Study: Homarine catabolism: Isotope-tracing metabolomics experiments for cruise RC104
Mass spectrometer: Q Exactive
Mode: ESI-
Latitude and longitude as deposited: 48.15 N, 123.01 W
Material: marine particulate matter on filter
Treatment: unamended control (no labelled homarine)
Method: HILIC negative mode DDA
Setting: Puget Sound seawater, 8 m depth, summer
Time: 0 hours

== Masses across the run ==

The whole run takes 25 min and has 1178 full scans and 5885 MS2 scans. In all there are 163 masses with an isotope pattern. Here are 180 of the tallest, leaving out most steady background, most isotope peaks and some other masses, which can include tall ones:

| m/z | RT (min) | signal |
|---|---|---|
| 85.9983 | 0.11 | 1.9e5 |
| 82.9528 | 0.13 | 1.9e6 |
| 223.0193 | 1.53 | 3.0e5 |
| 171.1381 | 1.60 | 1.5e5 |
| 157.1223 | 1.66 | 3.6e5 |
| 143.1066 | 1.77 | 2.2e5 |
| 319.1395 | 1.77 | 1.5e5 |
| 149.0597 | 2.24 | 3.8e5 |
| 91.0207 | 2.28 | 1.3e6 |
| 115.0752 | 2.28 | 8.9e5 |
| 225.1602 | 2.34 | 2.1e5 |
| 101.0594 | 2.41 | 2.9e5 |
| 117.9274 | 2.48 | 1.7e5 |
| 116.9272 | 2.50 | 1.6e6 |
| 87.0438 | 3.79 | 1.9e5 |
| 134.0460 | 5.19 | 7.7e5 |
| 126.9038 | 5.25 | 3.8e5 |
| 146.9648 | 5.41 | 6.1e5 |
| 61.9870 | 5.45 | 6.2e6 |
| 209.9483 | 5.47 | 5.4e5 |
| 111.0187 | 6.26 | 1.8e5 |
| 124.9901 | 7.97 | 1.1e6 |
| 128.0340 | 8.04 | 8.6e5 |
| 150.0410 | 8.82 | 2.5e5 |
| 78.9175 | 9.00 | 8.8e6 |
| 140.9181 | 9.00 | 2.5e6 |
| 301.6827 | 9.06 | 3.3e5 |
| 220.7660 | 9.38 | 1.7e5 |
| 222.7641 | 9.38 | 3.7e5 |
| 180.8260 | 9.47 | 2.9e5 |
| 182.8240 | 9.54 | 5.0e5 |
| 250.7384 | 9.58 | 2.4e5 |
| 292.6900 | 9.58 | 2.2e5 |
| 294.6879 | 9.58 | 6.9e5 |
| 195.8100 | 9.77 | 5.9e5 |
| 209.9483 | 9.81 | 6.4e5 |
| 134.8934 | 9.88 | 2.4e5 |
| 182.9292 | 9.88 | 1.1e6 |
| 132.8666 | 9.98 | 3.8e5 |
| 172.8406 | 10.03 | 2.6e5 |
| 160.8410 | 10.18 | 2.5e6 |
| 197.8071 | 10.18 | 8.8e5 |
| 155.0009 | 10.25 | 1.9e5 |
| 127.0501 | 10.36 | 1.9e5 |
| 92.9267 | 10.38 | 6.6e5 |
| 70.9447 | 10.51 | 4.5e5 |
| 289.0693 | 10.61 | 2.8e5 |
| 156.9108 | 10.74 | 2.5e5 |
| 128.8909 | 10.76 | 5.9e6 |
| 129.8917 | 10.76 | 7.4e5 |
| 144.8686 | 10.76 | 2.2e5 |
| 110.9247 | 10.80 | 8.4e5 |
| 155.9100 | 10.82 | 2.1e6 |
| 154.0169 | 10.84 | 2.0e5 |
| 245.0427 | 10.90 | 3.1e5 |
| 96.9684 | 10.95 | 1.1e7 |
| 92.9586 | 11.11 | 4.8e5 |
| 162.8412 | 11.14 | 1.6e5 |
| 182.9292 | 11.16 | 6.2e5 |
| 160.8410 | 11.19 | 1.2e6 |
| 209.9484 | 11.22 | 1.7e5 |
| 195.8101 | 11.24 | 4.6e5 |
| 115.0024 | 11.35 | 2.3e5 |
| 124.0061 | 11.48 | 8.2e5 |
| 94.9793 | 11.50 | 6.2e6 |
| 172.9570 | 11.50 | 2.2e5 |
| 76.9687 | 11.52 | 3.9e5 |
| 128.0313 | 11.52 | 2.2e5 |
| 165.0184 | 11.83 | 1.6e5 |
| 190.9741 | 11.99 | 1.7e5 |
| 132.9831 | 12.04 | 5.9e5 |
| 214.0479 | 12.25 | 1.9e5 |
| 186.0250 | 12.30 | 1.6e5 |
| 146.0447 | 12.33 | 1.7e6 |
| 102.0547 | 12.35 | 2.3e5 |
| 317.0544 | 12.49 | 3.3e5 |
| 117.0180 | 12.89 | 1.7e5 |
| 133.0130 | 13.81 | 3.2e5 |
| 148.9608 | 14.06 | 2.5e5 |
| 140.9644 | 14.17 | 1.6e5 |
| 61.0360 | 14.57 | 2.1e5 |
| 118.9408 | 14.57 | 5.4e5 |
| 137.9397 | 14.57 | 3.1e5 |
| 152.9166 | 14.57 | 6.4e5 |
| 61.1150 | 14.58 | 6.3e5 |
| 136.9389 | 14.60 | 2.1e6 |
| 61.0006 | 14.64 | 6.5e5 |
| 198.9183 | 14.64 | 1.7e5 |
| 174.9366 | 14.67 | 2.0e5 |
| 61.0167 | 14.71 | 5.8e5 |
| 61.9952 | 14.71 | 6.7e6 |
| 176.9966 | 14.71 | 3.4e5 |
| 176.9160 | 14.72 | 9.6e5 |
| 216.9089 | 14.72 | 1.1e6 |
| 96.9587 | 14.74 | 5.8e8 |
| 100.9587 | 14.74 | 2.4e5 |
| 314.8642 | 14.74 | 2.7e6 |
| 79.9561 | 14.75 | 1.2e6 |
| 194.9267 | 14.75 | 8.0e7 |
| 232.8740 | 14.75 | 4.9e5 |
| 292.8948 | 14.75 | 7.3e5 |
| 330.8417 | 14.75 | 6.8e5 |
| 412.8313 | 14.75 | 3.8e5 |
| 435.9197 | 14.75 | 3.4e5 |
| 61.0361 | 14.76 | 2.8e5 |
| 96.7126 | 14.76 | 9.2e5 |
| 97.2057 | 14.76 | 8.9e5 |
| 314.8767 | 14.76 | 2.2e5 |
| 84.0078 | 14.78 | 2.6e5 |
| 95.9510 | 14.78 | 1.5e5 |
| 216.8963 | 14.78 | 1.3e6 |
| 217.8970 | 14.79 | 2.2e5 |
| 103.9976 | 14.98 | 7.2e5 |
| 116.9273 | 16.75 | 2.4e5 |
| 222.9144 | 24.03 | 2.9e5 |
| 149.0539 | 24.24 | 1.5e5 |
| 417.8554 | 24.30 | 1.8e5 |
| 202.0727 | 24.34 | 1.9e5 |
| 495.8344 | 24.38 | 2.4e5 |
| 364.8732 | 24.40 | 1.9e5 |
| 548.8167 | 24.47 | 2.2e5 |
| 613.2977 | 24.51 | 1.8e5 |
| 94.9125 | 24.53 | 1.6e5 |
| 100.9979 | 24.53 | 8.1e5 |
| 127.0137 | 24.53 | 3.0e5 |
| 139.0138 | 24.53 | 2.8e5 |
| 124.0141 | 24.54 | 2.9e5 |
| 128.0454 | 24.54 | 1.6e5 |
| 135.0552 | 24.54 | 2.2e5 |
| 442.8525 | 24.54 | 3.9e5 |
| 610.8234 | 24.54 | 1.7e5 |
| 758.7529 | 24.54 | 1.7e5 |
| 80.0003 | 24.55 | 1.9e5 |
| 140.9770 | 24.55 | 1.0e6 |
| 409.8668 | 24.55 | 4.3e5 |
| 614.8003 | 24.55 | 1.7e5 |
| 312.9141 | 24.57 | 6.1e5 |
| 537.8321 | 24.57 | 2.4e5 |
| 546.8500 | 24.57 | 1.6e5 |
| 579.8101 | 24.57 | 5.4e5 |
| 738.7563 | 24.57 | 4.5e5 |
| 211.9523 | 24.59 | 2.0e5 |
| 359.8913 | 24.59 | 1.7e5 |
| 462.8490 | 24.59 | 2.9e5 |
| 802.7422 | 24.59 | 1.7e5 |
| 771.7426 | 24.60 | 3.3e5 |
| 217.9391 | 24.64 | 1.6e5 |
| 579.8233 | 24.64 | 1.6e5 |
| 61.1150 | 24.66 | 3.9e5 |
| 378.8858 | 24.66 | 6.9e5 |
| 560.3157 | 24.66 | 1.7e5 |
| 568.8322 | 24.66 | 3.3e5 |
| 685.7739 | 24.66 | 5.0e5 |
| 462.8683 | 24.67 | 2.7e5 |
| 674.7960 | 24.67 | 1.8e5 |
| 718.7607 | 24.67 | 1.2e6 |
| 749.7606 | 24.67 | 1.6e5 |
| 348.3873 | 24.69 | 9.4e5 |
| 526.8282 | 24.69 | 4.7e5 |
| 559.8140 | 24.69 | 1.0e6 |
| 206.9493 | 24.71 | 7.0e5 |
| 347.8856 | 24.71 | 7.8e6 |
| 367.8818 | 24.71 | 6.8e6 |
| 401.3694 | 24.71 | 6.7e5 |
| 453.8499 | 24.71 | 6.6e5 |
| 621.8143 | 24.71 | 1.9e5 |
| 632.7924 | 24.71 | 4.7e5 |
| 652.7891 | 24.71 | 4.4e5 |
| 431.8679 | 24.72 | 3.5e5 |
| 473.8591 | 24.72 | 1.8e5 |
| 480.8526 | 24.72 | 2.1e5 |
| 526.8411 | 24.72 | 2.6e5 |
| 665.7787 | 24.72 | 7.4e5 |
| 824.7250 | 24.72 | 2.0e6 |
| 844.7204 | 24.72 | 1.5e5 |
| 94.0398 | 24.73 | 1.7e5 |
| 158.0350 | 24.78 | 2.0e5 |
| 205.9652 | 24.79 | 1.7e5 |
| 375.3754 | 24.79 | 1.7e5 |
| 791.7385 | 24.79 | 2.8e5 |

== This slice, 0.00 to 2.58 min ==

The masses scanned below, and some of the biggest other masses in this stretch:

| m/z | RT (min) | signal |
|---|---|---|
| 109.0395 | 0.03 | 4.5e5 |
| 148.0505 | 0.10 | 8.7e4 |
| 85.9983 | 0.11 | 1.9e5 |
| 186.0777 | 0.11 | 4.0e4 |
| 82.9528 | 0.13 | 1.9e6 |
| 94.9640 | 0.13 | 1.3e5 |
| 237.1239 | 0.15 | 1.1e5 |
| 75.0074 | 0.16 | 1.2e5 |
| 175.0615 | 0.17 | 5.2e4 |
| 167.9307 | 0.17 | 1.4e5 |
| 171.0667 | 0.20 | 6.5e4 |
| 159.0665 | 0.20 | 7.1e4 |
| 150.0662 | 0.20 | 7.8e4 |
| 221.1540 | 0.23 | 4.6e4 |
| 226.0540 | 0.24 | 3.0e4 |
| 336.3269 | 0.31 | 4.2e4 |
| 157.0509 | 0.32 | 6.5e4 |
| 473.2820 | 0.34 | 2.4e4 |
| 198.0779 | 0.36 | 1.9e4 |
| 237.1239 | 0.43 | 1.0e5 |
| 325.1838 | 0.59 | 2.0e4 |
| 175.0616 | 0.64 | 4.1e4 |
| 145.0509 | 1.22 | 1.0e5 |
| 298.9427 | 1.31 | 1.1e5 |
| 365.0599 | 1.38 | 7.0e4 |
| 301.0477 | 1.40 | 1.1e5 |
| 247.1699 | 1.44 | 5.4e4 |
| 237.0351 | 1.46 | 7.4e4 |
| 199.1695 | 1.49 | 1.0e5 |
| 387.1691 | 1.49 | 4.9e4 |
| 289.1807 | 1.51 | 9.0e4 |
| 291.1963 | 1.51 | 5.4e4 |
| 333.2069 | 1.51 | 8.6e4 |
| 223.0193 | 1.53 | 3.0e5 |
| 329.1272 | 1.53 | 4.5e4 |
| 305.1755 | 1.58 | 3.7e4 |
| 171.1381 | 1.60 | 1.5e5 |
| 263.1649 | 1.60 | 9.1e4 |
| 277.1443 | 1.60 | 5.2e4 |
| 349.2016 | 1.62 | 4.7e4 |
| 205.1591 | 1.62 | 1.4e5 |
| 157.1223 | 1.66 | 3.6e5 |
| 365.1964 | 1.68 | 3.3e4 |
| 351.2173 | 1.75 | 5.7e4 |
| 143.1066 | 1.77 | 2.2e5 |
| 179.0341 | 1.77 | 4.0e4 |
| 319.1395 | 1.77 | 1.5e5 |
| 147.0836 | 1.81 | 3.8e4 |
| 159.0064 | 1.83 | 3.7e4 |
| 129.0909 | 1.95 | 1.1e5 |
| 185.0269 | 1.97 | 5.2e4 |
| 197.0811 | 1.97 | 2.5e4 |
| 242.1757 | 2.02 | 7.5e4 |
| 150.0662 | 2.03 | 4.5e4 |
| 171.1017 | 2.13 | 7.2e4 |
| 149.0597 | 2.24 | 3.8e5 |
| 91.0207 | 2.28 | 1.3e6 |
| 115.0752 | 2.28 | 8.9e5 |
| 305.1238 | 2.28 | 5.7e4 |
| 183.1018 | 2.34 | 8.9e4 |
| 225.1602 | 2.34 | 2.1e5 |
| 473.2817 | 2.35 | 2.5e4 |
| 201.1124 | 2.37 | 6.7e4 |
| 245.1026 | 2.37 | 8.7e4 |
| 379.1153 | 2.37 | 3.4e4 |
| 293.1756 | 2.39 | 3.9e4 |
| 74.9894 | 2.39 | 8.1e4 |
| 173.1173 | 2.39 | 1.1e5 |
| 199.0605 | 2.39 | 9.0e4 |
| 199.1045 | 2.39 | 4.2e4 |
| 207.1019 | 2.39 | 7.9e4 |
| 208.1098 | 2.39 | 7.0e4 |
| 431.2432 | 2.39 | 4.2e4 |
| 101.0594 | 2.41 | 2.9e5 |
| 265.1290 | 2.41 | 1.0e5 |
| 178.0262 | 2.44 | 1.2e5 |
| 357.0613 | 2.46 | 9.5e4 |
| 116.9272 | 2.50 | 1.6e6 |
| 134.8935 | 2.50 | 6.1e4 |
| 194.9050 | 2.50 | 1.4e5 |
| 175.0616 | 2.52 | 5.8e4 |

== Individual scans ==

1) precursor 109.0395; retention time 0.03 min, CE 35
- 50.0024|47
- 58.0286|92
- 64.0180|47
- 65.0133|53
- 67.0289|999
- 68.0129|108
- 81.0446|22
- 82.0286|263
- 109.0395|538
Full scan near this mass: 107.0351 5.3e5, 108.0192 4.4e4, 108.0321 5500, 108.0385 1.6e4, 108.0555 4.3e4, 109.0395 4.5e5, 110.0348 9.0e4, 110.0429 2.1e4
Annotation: Mass differences fit HCN to 82.0286, C2H2O to 67.0289.

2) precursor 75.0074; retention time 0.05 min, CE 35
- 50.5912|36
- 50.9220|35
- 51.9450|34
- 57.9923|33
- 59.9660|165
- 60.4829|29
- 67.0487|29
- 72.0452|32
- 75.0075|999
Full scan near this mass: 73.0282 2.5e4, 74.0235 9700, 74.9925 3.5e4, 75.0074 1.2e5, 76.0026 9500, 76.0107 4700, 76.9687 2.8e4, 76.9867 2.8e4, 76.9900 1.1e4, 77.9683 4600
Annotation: Reads as inorganic or metal-containing ion. This scan alone may not settle the call. Confidence 0.78.

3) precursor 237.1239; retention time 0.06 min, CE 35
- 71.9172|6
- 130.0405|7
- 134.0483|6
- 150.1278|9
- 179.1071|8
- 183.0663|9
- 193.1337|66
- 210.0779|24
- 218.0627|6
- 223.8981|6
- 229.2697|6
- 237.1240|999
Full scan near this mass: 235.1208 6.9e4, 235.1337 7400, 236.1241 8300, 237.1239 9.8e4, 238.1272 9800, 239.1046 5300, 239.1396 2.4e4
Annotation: Tentative composition C12H17N2O3-.

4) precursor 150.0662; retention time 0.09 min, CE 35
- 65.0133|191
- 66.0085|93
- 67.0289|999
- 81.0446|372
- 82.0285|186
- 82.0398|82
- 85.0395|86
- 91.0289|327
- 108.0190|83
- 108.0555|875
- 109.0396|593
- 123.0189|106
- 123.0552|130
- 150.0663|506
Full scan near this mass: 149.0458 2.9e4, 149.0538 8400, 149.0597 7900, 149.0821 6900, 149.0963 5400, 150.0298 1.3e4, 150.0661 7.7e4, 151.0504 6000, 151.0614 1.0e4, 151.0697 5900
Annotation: Mass differences fit HCN to 123.0552, C2H2O to 108.0555.

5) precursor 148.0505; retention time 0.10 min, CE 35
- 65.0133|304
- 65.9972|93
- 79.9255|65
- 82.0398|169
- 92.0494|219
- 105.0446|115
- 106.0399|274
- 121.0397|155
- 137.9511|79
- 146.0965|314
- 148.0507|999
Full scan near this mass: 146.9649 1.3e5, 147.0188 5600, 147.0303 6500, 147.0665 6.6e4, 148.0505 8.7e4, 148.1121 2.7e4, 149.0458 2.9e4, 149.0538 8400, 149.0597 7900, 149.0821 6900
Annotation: Mass differences fit HCN to 121.0397, C2H2O to 106.0399, HNCO to 105.0446.

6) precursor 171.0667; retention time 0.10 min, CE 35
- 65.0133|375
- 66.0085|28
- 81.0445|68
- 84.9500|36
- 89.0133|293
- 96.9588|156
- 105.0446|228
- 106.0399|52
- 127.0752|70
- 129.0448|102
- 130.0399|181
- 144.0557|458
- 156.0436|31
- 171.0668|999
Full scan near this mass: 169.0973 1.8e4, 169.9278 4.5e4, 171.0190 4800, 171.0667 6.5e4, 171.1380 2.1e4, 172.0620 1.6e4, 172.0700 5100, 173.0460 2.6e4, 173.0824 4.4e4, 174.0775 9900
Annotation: Tentative composition C9H7N4-. The call may need more than this one scan.

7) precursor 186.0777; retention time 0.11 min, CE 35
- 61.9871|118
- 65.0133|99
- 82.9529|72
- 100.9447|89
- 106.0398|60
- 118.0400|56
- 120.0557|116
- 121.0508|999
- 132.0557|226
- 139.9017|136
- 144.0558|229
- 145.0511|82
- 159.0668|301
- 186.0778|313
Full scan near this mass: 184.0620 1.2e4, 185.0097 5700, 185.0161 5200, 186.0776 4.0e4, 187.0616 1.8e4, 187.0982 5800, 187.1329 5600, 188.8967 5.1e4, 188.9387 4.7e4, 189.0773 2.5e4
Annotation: Tentative composition C9H8N5-. This scan alone may not settle the call.

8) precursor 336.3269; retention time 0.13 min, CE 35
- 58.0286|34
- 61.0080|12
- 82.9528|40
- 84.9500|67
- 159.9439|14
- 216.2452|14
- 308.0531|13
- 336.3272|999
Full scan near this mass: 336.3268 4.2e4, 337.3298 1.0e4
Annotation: Tentative composition C22H42NO-. This scan alone may not settle the call.

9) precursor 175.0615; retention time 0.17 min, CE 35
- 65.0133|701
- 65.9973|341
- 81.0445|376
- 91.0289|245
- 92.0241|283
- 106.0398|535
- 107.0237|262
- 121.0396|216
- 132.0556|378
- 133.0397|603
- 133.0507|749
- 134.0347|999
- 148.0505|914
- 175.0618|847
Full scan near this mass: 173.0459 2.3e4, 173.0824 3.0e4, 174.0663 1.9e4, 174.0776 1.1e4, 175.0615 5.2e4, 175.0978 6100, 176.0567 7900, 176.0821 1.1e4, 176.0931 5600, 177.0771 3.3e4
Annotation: Mass differences fit HCN to 148.0505, C2H2O to 133.0507, HNCO to 132.0556.

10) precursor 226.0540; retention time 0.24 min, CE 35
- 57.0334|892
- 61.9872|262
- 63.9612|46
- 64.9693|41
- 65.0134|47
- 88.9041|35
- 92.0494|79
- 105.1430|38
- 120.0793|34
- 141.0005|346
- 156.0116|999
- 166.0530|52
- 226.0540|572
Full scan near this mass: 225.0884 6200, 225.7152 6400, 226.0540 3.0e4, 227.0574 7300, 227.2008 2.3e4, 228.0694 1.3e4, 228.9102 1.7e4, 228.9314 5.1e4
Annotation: Composition C10H12NO3S-; not identified further.

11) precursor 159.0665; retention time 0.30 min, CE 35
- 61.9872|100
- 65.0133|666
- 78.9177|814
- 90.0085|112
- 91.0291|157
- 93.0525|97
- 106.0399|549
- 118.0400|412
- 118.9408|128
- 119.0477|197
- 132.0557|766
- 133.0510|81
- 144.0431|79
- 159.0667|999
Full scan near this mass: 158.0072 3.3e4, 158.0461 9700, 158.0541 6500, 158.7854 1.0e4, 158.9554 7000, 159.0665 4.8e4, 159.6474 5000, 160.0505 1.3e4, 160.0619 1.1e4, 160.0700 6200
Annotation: Mass differences fit HCN to 132.0557. Small ions: 133.0510 C5H9O4-.

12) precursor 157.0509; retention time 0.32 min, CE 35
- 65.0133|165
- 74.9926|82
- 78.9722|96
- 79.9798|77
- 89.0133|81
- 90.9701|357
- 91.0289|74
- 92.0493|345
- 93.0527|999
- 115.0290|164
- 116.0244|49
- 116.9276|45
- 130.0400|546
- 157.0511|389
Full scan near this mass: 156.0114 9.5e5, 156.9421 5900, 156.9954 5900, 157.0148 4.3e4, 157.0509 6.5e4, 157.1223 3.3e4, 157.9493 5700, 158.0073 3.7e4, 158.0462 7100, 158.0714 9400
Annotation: Tentative composition C7H9O4-. The call may need more than this one scan. The spectrum may be mixed.

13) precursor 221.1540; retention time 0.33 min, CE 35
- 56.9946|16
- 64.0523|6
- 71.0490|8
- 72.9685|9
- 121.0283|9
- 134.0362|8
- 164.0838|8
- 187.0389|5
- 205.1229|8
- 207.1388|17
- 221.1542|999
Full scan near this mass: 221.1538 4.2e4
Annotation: Tentative composition C14H21O2-. This scan alone may not settle the call.

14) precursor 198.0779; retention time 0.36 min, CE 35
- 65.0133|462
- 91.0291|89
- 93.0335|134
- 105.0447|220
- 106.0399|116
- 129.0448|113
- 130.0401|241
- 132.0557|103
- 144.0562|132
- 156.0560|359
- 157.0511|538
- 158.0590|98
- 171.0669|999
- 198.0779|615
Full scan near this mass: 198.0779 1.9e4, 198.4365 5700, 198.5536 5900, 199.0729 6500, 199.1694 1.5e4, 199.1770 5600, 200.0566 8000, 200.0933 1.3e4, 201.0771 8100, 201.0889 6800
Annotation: Composition C10H8N5-; not identified further. This scan alone may not settle the call.

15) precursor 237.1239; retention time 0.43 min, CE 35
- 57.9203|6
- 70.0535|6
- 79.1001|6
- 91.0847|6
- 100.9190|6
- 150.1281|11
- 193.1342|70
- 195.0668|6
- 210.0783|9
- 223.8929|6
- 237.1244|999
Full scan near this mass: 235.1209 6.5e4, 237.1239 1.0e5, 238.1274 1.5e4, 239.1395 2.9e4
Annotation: [M-H]- of C12H18N2O3; a weak lead is Secobarbital, C=CCC1(C(C)CCC)C(O)=NC(=O)N=C1O or something close to it. Confidence 0.51.
Possible structures for C12H18N2O3 [M-H]- (probability):
  Secobarbital, C=CCC1(C(C)CCC)C(O)=NC(=O)N=C1O: 31%
  something else: 69%
Assigned peaks:
  193.1342 C11H17N2O- loss of CO2
  237.1244 C12H17N2O3- (precursor)

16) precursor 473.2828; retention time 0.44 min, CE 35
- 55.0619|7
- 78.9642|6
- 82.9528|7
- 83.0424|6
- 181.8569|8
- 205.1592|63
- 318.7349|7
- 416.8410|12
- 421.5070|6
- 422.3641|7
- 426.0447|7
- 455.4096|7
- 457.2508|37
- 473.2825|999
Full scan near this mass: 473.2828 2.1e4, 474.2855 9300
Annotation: Composition C28H42O4P-; not identified further. This scan alone may not settle the call.

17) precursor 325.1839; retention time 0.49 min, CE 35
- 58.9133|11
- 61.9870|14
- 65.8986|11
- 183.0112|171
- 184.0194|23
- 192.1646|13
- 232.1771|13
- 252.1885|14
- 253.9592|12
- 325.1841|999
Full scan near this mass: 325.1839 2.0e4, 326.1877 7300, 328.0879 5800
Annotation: Composition C18H29O3S-; not identified further. This scan alone may not settle the call.

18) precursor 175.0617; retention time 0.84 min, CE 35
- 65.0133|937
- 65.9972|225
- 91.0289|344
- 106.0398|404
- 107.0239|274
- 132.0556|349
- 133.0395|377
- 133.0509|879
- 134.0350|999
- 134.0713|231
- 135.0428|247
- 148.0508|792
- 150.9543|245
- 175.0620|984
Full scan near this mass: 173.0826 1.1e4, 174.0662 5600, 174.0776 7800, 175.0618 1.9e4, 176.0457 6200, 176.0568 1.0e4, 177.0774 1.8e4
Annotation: Tentative composition C7H11O5-. This scan alone may not settle the call. Some main peaks are unassigned, so the spectrum may be mixed.

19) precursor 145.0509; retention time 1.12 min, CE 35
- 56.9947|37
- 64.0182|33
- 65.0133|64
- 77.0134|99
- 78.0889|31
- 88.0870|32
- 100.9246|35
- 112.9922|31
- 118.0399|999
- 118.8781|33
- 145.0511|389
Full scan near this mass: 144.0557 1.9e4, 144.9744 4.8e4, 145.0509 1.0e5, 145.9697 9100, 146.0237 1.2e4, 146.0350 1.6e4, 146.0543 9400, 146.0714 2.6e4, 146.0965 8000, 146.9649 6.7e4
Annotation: Tentative composition C6H9O4-. This scan alone may not settle the call. Some main peaks are unassigned, so the spectrum may be mixed.

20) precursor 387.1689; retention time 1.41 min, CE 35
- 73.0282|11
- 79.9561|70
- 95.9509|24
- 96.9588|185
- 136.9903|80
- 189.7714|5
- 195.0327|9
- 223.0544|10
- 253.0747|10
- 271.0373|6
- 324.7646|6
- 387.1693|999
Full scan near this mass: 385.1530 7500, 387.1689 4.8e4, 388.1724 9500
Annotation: C15H31O9S-; most likely C15H32O9S as [M-H]-. No structure assigned.

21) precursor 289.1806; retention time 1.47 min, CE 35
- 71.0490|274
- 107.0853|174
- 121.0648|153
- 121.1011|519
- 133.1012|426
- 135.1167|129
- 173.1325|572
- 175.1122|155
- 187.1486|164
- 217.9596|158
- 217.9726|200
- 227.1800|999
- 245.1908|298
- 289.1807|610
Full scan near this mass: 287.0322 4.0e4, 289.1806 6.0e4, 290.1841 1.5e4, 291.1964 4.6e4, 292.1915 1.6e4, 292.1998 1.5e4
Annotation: Tentative composition C18H25O3-. This scan alone may not settle the call.

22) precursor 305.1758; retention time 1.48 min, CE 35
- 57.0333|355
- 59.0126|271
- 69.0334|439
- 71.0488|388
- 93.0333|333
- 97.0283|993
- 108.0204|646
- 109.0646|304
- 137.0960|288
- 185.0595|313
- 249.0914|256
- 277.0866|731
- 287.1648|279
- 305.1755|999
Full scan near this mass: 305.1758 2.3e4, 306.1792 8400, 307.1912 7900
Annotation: Tentative composition C18H25O4-.

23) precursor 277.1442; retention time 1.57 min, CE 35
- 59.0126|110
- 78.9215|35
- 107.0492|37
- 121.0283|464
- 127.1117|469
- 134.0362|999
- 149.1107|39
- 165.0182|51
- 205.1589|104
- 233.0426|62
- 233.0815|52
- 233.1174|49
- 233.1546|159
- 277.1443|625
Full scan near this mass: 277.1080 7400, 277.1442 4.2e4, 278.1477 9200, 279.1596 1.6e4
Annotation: Tentative composition C16H21O4-. Possibly formed in the source.

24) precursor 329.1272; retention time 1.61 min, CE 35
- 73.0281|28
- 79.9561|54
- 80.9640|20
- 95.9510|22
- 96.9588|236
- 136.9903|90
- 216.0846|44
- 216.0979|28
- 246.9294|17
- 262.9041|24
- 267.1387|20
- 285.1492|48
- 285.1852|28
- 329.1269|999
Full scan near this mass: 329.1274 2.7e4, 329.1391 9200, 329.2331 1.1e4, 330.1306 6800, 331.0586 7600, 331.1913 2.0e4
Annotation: C12H25O8S-; most likely C12H26O8S as [M-H]-. No structure assigned.

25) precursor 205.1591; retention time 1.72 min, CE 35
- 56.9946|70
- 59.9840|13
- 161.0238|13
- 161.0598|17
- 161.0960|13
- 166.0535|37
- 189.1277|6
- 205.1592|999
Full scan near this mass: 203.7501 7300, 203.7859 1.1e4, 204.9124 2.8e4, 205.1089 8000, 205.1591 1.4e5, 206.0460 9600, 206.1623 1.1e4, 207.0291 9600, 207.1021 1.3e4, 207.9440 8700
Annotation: Tentative composition C14H21O-. Possibly formed in the source.

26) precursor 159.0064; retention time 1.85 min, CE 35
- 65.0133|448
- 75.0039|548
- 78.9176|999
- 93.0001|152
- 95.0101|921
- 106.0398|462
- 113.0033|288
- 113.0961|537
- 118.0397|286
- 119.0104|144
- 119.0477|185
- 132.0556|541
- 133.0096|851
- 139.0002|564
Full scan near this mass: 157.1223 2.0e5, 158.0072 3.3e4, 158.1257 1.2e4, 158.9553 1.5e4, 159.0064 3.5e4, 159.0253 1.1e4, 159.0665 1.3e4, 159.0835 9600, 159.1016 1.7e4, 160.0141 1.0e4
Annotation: Tentative composition C7H4NaO3-. Another ion of the same compound would help confirm this. Some main peaks are unassigned, so the spectrum may be mixed. The spectrum may be mixed.

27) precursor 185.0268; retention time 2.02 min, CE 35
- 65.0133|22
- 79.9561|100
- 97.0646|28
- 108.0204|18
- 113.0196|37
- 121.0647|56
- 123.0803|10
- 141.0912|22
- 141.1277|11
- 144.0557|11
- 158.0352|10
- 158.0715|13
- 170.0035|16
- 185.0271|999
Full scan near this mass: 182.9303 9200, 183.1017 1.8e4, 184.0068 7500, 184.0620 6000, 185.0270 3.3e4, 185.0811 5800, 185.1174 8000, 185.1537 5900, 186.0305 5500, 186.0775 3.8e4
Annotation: Tentative composition C8H9O3S-. This scan alone may not settle the call.

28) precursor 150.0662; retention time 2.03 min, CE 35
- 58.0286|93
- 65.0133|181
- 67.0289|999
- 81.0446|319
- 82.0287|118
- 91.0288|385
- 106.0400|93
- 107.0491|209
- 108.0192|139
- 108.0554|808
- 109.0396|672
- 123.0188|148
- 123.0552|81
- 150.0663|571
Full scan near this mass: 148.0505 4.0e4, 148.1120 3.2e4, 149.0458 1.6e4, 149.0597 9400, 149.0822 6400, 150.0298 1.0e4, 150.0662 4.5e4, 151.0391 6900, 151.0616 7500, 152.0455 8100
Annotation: Mass differences fit C2H2O to 108.0554, C3H6 to 108.0192.

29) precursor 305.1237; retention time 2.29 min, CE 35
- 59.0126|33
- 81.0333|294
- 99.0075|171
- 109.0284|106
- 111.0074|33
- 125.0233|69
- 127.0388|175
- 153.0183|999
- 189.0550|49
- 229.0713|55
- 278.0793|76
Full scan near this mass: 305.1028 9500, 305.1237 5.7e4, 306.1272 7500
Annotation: Tentative composition C13H21O8-.

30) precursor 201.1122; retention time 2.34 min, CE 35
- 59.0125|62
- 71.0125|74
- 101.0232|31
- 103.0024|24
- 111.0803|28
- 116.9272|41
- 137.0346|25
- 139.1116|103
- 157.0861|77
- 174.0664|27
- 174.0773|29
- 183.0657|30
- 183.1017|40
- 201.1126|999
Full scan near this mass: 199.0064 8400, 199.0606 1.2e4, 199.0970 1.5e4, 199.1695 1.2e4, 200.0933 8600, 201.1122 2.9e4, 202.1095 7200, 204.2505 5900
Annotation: Mass differences fit H2O to 183.1017.

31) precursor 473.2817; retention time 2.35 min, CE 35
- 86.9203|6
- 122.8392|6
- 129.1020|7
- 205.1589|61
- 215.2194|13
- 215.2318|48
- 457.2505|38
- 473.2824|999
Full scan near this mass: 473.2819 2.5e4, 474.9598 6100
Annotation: Tentative composition C28H42O4P-. This scan alone may not settle the call.

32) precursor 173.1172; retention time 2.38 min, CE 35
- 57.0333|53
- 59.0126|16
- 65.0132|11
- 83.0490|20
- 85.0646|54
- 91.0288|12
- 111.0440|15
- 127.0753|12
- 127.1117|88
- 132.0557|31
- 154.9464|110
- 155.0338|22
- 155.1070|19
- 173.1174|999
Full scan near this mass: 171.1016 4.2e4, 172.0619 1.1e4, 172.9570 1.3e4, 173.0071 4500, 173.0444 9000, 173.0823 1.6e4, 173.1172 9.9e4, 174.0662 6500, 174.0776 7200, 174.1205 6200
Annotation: Mass differences fit H2O to 155.1070, CH2O2 to 127.1117, C2H6O to 127.0753.

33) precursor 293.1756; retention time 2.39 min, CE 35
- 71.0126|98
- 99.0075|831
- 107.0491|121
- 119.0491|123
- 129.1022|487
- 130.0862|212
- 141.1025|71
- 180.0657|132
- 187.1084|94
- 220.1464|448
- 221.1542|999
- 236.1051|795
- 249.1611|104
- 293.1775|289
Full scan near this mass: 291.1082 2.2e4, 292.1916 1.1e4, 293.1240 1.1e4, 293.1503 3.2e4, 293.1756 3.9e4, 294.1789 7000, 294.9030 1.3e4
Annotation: Composition C17H25O4-; not identified further. The spectrum may be mixed.

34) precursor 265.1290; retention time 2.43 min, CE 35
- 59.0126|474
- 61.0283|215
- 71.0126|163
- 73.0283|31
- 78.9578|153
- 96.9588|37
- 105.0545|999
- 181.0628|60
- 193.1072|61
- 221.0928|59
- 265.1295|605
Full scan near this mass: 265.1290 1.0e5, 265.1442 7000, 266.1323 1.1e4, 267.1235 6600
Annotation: C11H21O7-; most likely C11H22O7 as [M-H]-. No structure assigned.

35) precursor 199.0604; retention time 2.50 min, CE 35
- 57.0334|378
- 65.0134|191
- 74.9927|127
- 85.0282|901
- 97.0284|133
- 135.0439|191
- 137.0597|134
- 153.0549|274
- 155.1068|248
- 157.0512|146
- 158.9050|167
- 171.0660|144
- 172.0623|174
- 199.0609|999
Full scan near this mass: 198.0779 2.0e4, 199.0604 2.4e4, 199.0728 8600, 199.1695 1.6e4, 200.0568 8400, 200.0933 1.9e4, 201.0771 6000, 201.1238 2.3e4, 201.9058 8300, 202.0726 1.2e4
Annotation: Tentative composition C9H11O5-. Another ion of the same compound would help confirm this. The spectrum may be mixed.

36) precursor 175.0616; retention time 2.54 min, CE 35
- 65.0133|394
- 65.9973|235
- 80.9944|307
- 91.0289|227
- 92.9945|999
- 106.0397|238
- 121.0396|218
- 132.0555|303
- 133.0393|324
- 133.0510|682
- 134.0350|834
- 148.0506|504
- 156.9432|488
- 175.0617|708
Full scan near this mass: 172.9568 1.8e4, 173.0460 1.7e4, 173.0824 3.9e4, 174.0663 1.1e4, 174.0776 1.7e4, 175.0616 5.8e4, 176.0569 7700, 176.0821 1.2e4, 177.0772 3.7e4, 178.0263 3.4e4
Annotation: Tentative composition C7H11O5-. Another ion of the same compound would help confirm this. Some main peaks are unassigned, so the spectrum may be mixed.

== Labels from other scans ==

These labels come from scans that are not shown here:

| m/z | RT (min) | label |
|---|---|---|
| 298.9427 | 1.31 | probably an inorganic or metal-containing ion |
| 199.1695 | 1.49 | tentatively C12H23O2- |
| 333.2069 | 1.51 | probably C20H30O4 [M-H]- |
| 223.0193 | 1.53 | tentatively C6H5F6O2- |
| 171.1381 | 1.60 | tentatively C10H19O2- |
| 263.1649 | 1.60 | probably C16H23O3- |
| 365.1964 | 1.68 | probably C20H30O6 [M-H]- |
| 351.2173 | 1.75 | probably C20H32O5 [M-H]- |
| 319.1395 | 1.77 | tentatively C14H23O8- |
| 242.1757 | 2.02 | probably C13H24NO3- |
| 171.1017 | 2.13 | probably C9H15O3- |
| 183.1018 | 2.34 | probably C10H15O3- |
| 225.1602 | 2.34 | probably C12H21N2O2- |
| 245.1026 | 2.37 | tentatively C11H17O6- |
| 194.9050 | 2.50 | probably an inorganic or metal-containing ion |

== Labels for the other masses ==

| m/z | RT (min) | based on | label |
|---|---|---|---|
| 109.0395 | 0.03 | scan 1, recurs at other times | unknown (perhaps background, or a peak's tail) |
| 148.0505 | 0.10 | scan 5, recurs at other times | unknown (perhaps background, or a peak's tail) |
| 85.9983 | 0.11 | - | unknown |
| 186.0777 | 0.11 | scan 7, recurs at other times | tentatively C9H8N5- (perhaps background, or a peak's tail) |
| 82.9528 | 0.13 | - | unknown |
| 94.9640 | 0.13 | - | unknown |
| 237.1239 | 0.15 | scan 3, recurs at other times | tentatively C12H17N2O3- (perhaps background, or a peak's tail) |
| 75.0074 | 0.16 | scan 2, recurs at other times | probably an inorganic or metal-containing ion (perhaps background, or a peak's tail) |
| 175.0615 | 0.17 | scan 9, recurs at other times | unknown (perhaps background, or a peak's tail) |
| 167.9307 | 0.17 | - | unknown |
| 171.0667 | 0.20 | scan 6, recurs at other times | tentatively C9H7N4- (perhaps background, or a peak's tail) |
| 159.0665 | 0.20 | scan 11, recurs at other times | unknown (perhaps background, or a peak's tail) |
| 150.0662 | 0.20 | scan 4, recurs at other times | unknown (perhaps background, or a peak's tail) |
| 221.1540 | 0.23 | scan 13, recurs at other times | tentatively C14H21O2- (perhaps background, or a peak's tail) |
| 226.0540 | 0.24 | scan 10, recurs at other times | probably C10H12NO3S- (perhaps background, or a peak's tail) |
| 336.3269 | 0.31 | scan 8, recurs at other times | tentatively C22H42NO- (perhaps background, or a peak's tail) |
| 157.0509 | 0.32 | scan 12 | tentatively C7H9O4- (the spectrum may be mixed) |
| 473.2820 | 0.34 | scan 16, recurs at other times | probably C28H42O4P- (perhaps background, or a peak's tail) |
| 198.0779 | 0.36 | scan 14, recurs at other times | probably C10H8N5- (perhaps background, or a peak's tail) |
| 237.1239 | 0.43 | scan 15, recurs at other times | tentatively Secobarbital or an isomer, C12H18N2O3 [M-H]- (perhaps background, or a peak's tail) |
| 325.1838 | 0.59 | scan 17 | probably C18H29O3S- |
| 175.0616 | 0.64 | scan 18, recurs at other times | tentatively C7H11O5- (the spectrum may be mixed) (perhaps background, or a peak's tail) |
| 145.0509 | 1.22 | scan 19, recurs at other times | tentatively C6H9O4- (the spectrum may be mixed) (perhaps background, or a peak's tail) |
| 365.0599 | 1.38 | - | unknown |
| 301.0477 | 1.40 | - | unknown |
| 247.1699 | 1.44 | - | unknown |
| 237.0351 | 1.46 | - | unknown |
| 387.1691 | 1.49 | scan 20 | probably C15H32O9S [M-H]- |
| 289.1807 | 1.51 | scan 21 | tentatively C18H25O3- |
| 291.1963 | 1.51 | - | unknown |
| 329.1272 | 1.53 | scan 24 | probably C12H26O8S [M-H]- |
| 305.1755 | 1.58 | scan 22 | tentatively C18H25O4- |
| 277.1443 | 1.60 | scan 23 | tentatively C16H21O4- |
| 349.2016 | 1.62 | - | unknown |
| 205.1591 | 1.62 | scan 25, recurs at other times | tentatively C14H21O- (perhaps background, or a peak's tail) |
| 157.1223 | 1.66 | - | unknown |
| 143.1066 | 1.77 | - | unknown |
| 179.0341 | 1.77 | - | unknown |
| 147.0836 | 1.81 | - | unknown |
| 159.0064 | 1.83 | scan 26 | tentatively C7H4NaO3- (the spectrum may be mixed) |
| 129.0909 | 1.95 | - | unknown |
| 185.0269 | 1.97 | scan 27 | tentatively C8H9O3S- |
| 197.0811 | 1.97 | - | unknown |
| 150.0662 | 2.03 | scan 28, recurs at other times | unknown (perhaps background, or a peak's tail) |
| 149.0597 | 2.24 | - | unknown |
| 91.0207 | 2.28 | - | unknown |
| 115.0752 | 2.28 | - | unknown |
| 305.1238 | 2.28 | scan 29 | tentatively C13H21O8- |
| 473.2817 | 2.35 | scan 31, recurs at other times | tentatively C28H42O4P- (perhaps background, or a peak's tail) |
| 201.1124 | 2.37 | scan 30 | unknown |
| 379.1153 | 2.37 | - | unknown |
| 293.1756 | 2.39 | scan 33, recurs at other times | probably C17H25O4- (the spectrum may be mixed) (perhaps background, or a peak's tail) |
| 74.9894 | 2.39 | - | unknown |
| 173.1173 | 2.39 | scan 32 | unknown |
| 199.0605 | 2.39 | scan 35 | tentatively C9H11O5- (the spectrum may be mixed) |
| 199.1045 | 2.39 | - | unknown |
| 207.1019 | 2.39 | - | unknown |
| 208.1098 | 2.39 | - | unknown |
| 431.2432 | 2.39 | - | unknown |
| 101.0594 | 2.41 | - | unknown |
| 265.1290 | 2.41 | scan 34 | probably C11H22O7 [M-H]- |
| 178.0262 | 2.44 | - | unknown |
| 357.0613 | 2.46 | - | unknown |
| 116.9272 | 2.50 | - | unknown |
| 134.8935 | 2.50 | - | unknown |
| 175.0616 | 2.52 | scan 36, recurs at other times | tentatively C7H11O5- (the spectrum may be mixed) (perhaps background, or a peak's tail) |